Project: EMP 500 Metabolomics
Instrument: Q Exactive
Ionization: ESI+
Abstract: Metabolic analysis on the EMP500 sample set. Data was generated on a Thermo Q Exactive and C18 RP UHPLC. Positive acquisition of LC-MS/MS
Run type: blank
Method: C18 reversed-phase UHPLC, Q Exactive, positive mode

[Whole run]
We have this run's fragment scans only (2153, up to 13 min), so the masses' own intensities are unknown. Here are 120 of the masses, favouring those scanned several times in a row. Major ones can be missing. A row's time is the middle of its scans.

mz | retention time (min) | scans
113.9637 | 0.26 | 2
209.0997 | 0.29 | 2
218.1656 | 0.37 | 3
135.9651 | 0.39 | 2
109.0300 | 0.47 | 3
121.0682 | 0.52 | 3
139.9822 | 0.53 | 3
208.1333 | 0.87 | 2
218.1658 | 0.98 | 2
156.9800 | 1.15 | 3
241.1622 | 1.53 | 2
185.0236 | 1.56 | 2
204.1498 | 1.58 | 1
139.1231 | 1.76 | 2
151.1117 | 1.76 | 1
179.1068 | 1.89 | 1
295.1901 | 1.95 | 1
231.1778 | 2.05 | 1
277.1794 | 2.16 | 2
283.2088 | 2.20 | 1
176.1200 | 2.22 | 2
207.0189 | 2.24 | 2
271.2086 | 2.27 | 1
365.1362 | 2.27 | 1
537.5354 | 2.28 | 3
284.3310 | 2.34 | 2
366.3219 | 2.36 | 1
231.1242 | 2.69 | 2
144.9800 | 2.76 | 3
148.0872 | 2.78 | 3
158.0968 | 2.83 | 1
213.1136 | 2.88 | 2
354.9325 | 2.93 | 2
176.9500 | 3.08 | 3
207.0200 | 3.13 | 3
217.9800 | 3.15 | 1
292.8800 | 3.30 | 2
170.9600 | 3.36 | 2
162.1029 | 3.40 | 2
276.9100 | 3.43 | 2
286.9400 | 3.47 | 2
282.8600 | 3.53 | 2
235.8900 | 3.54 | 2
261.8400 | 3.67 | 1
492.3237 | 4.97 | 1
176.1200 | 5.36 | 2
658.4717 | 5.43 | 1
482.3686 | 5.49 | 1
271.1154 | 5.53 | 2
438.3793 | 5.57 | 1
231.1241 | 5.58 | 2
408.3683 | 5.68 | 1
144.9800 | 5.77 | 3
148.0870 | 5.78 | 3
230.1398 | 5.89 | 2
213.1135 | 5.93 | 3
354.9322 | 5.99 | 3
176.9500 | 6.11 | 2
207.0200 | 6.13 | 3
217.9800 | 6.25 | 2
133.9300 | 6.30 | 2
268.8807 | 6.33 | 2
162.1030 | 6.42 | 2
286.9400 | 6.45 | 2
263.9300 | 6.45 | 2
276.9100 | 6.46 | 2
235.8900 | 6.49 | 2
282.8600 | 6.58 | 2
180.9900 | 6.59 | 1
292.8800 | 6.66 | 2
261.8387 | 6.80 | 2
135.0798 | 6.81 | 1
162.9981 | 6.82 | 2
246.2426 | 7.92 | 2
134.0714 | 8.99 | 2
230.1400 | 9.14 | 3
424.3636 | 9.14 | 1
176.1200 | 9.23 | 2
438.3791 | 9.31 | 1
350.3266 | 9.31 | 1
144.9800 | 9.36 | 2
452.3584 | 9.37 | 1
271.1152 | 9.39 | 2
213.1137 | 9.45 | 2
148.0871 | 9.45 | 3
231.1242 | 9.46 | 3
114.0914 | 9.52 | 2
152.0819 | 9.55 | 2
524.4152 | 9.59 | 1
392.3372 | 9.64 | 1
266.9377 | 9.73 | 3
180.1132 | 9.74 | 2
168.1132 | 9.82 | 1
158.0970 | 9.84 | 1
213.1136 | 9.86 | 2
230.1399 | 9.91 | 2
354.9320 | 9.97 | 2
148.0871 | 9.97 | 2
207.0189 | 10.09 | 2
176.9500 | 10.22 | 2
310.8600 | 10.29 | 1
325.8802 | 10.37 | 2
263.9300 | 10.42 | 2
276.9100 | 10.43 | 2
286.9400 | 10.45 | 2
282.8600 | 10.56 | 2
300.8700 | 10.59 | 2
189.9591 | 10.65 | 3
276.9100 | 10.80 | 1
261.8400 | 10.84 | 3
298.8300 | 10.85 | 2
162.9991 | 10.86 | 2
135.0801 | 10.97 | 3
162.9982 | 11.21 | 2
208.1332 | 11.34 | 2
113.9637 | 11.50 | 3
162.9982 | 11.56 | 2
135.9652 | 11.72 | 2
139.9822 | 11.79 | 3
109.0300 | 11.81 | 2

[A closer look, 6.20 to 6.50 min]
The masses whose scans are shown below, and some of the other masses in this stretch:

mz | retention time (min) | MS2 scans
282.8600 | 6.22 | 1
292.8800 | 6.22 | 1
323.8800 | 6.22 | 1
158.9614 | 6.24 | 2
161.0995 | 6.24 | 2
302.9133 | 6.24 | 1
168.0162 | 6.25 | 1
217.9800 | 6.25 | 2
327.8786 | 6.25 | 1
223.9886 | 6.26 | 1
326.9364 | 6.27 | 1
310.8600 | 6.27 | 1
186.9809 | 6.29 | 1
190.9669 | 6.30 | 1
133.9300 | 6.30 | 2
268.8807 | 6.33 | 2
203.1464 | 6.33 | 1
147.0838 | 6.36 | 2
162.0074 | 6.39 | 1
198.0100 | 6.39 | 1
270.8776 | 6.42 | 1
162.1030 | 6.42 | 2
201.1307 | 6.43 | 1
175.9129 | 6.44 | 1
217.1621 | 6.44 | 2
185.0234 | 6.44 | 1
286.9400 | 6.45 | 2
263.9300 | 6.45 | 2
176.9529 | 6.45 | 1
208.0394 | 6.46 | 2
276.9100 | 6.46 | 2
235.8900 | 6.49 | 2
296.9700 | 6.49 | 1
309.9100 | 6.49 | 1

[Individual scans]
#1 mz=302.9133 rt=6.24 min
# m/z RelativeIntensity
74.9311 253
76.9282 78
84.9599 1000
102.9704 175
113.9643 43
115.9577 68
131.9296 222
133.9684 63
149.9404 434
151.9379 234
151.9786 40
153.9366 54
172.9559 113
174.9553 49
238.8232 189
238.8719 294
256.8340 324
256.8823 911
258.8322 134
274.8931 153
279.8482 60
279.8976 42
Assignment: Reads as inorganic or metal-containing ion.

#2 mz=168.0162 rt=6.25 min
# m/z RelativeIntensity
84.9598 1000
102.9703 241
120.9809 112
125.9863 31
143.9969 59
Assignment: Reads as inorganic or metal-containing ion.

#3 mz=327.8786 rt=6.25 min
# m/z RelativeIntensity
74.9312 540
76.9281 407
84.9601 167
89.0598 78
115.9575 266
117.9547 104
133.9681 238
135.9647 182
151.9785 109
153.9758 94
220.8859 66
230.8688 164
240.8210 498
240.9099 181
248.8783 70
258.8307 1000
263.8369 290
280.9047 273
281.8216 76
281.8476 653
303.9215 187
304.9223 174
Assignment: Reads as inorganic or metal-containing ion.

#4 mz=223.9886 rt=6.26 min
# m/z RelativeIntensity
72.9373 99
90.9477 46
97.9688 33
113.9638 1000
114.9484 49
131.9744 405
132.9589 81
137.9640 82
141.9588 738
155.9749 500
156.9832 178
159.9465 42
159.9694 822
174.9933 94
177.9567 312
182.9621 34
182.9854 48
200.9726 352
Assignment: Reads as inorganic or metal-containing ion.

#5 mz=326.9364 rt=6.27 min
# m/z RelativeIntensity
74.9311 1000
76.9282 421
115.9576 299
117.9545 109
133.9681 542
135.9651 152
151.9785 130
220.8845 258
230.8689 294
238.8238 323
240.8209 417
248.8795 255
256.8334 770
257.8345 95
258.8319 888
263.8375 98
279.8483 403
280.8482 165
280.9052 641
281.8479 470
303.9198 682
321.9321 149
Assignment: Reads as inorganic or metal-containing ion.

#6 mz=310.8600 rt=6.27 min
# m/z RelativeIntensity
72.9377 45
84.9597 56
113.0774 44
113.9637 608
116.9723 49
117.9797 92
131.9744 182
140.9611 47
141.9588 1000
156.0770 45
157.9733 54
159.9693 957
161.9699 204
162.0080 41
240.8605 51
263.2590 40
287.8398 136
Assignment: Reads as inorganic or metal-containing ion.

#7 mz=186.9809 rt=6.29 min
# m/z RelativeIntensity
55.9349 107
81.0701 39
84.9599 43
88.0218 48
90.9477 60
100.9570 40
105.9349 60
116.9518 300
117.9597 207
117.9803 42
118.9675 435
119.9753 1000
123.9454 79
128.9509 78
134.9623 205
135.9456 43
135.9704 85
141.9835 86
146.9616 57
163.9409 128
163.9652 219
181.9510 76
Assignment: Reads as inorganic or metal-containing ion.

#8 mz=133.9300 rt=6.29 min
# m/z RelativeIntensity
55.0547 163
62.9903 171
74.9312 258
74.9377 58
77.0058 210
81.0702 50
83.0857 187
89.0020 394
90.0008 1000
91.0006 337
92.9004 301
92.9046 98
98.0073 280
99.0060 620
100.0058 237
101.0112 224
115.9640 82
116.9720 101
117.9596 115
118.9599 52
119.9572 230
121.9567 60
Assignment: Reads as inorganic or metal-containing ion.

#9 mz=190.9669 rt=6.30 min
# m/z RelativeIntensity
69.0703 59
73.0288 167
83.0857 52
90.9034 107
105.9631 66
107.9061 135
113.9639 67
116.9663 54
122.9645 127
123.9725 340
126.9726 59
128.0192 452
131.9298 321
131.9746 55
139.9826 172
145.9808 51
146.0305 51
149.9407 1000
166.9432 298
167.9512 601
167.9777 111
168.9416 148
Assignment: Reads as inorganic or metal-containing ion.

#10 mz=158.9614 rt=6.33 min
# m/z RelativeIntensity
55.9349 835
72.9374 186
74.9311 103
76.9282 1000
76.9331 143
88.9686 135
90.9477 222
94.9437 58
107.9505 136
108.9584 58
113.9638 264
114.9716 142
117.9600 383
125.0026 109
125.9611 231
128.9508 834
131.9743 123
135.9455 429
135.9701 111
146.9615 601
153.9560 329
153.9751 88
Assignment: Reads as salt cluster ion.

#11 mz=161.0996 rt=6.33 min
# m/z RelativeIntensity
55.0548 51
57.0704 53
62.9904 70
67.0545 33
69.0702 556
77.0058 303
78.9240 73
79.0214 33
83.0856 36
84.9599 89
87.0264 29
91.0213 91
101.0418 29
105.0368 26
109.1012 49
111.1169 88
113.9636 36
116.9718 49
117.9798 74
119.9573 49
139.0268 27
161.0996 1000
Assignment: Ion C8H17OS+, likely [M+H]+ of C8H16OS; structure open.
Candidates for C8H16OS [M+H]+, with the chance of each: 1-sulfinyloctane, CCCCCCCC=S=O: 24% | not listed: 76%
Peak assignments: 161.0996 precursor | 111.1169 C8H15+ (loss of H2OS) | 109.1012 C8H13+ | 105.0368 C4H9OS+ (loss of C4H8) | 101.0418 C5H9S+ (loss of C3H8O) | 91.0213 C3H7OS+ (loss of C5H10) | 87.0264 C4H7S+ (loss of C4H10O) | 83.0856 C6H11+ (loss of C2H6OS) | 79.0214 C2H7OS+ (loss of C6H10) | 77.0058 C2H5OS+ (loss of C6H12) | 69.0702 C5H9+ (loss of C3H8OS) | 67.0545 C5H7+ | 62.9904 CH3OS+ (loss of C7H14) | 57.0704 C4H9+ (loss of C4H8OS) | 55.0548 C4H7+ (loss of C4H10OS)

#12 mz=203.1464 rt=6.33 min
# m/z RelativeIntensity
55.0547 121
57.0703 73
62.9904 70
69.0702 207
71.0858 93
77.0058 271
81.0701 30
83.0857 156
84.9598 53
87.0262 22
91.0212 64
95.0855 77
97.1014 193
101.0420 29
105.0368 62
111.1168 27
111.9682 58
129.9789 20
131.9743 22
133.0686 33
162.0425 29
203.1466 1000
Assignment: Ion C11H23OS+, likely [M+H]+ of C11H22OS; structure open.
Peak assignments: 203.1466 precursor | 133.0686 C6H13OS+ (loss of C5H10) | 111.1168 C8H15+ (loss of C3H8OS) | 105.0368 C4H9OS+ (loss of C7H14) | 101.0420 C5H9S+ (loss of C6H14O) | 97.1014 C7H13+ (loss of C4H10OS) | 95.0855 C7H11+ | 91.0212 C3H7OS+ (loss of C8H16) | 87.0262 C4H7S+ (loss of C7H16O) | 83.0857 C6H11+ (loss of C5H12OS) | 81.0701 C6H9+ | 77.0058 C2H5OS+ (loss of C9H18) | 71.0858 C5H11+ (loss of C6H12OS) | 69.0702 C5H9+ (loss of C6H14OS) | 62.9904 CH3OS+ (loss of C10H20) | 57.0703 C4H9+ (loss of C7H14OS) | 55.0547 C4H7+ (loss of C7H16OS)

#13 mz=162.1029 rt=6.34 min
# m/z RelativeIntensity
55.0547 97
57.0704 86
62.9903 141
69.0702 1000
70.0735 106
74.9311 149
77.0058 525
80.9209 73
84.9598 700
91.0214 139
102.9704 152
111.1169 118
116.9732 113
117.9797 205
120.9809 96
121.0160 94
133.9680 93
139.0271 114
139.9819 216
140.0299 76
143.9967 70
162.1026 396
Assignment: Ion C8H17OS+, likely [M+H]+ of C8H16OS; structure open. The selected precursor is its M+1 isotope peak.

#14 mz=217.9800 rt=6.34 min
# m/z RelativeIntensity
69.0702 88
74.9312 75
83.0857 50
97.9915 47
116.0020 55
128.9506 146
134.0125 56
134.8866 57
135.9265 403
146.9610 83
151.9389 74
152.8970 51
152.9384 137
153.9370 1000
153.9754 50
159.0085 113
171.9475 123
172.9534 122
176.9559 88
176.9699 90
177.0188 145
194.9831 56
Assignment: Reads as inorganic or metal-containing ion.

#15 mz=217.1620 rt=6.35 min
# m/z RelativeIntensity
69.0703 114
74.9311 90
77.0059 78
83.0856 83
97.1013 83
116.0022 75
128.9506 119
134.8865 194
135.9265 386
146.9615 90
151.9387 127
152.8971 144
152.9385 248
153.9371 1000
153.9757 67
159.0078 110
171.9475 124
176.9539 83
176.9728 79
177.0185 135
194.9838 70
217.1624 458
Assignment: Ion formula probably C12H25OS+. This spectrum alone may not be enough to confirm it. Some main peaks are unassigned, so the spectrum may be mixed.

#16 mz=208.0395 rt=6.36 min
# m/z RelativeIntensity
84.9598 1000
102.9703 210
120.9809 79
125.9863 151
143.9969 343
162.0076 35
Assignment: Reads as calcium adduct ion (CaC7H10N3O2+).

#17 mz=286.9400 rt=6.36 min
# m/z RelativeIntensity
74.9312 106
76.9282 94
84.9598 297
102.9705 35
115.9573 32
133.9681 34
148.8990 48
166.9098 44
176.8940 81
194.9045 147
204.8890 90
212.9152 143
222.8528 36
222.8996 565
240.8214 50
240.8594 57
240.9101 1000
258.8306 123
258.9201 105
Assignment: Reads as inorganic or metal-containing ion.

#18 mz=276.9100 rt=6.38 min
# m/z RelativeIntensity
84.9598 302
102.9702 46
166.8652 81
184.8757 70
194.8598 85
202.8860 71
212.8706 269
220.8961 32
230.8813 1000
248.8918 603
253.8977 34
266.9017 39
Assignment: Reads as inorganic or metal-containing ion.

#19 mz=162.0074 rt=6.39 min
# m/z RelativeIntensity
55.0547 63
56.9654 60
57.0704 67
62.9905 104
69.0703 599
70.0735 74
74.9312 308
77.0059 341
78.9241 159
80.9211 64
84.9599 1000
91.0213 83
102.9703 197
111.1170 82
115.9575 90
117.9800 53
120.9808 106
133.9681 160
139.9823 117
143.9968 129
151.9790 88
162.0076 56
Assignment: Reads as metal adduct ion.

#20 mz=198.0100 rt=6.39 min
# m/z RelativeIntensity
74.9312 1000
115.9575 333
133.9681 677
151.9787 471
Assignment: Reads as inorganic or metal-containing ion.

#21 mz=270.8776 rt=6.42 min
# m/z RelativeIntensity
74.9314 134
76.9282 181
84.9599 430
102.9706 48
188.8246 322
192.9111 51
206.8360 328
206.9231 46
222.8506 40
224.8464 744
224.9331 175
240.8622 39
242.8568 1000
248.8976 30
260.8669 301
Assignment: Reads as inorganic or metal-containing ion.

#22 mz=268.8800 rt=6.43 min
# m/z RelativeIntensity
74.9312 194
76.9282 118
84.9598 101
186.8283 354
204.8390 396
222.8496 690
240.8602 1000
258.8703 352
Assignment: Reads as inorganic or metal-containing ion.

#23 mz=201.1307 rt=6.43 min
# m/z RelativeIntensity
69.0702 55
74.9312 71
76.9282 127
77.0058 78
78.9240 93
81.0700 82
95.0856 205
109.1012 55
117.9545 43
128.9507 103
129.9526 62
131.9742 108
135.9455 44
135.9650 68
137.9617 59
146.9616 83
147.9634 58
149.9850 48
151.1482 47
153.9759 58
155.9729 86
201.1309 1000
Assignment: Ion formula probably C11H21OS+.

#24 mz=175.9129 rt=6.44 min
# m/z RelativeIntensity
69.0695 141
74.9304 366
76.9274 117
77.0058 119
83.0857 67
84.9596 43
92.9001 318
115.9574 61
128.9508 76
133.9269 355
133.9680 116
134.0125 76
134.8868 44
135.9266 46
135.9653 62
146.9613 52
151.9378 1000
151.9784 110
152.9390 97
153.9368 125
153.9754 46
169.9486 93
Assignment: Reads as inorganic or metal-containing ion.

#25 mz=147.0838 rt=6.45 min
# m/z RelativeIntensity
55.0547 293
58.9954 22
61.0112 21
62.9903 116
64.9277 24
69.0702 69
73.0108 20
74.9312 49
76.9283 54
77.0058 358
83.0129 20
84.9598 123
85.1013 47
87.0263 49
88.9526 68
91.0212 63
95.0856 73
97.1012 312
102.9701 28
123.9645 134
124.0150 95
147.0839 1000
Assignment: Ion C7H15OS+, likely [M+H]+ of C7H14OS; structure open.
Peak assignments: 147.0839 precursor | 97.1012 C7H13+ (loss of H2OS) | 95.0856 C7H11+ | 91.0212 C3H7OS+ (loss of C4H8) | 87.0263 C4H7S+ (loss of C3H8O) | 85.1013 C6H13+ (loss of CH2OS) | 77.0058 C2H5OS+ (loss of C5H10) | 73.0108 C3H5S+ (loss of C4H10O) | 69.0702 C5H9+ (loss of C2H6OS) | 62.9903 CH3OS+ (loss of C6H12) | 61.0112 C2H5S+ (loss of C5H10O) | 58.9954 C2H3S+ (loss of C5H12O) | 55.0547 C4H7+ (loss of C3H8OS)

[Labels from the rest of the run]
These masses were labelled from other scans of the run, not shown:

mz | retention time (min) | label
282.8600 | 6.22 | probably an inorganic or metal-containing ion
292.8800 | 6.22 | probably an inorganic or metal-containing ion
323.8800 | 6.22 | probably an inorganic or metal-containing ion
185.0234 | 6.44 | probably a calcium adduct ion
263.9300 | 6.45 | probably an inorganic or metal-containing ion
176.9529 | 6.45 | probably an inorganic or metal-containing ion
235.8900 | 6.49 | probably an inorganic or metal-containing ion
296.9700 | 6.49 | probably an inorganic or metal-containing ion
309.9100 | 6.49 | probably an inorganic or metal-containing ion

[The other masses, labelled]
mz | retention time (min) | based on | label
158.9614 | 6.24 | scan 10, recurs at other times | probably a salt cluster ion (perhaps background, or a peak's tail)
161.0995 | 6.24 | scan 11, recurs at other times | probably C8H16OS [M+H]+ (perhaps background, or a peak's tail)
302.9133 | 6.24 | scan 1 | probably an inorganic or metal-containing ion
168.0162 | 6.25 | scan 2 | probably an inorganic or metal-containing ion
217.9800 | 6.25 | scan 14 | probably an inorganic or metal-containing ion
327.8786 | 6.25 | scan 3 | probably an inorganic or metal-containing ion
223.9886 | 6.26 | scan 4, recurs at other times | probably an inorganic or metal-containing ion (perhaps background, or a peak's tail)
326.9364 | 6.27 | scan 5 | probably an inorganic or metal-containing ion
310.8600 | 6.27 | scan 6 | probably an inorganic or metal-containing ion
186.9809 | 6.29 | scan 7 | probably an inorganic or metal-containing ion
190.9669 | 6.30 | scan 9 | probably an inorganic or metal-containing ion
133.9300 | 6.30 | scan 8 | probably an inorganic or metal-containing ion
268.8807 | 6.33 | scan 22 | probably an inorganic or metal-containing ion
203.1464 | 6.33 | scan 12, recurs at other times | probably C11H22OS [M+H]+ (perhaps background, or a peak's tail)
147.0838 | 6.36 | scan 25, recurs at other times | probably C7H14OS [M+H]+ (perhaps background, or a peak's tail)
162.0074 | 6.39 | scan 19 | probably a metal adduct ion
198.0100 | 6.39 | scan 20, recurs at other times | probably an inorganic or metal-containing ion (perhaps background, or a peak's tail)
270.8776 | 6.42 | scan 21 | probably an inorganic or metal-containing ion
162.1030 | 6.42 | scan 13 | perhaps an isotope peak of C8H17OS+
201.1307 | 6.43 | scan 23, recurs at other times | tentatively C11H21OS+ (perhaps background, or a peak's tail)
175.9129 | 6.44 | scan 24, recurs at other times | probably an inorganic or metal-containing ion (perhaps background, or a peak's tail)
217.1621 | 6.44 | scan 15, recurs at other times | tentatively C12H25OS+ (the spectrum may be mixed) (perhaps background, or a peak's tail)
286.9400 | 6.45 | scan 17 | probably an inorganic or metal-containing ion
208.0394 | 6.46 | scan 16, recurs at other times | probably a calcium adduct ion (perhaps background, or a peak's tail)
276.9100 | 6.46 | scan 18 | probably an inorganic or metal-containing ion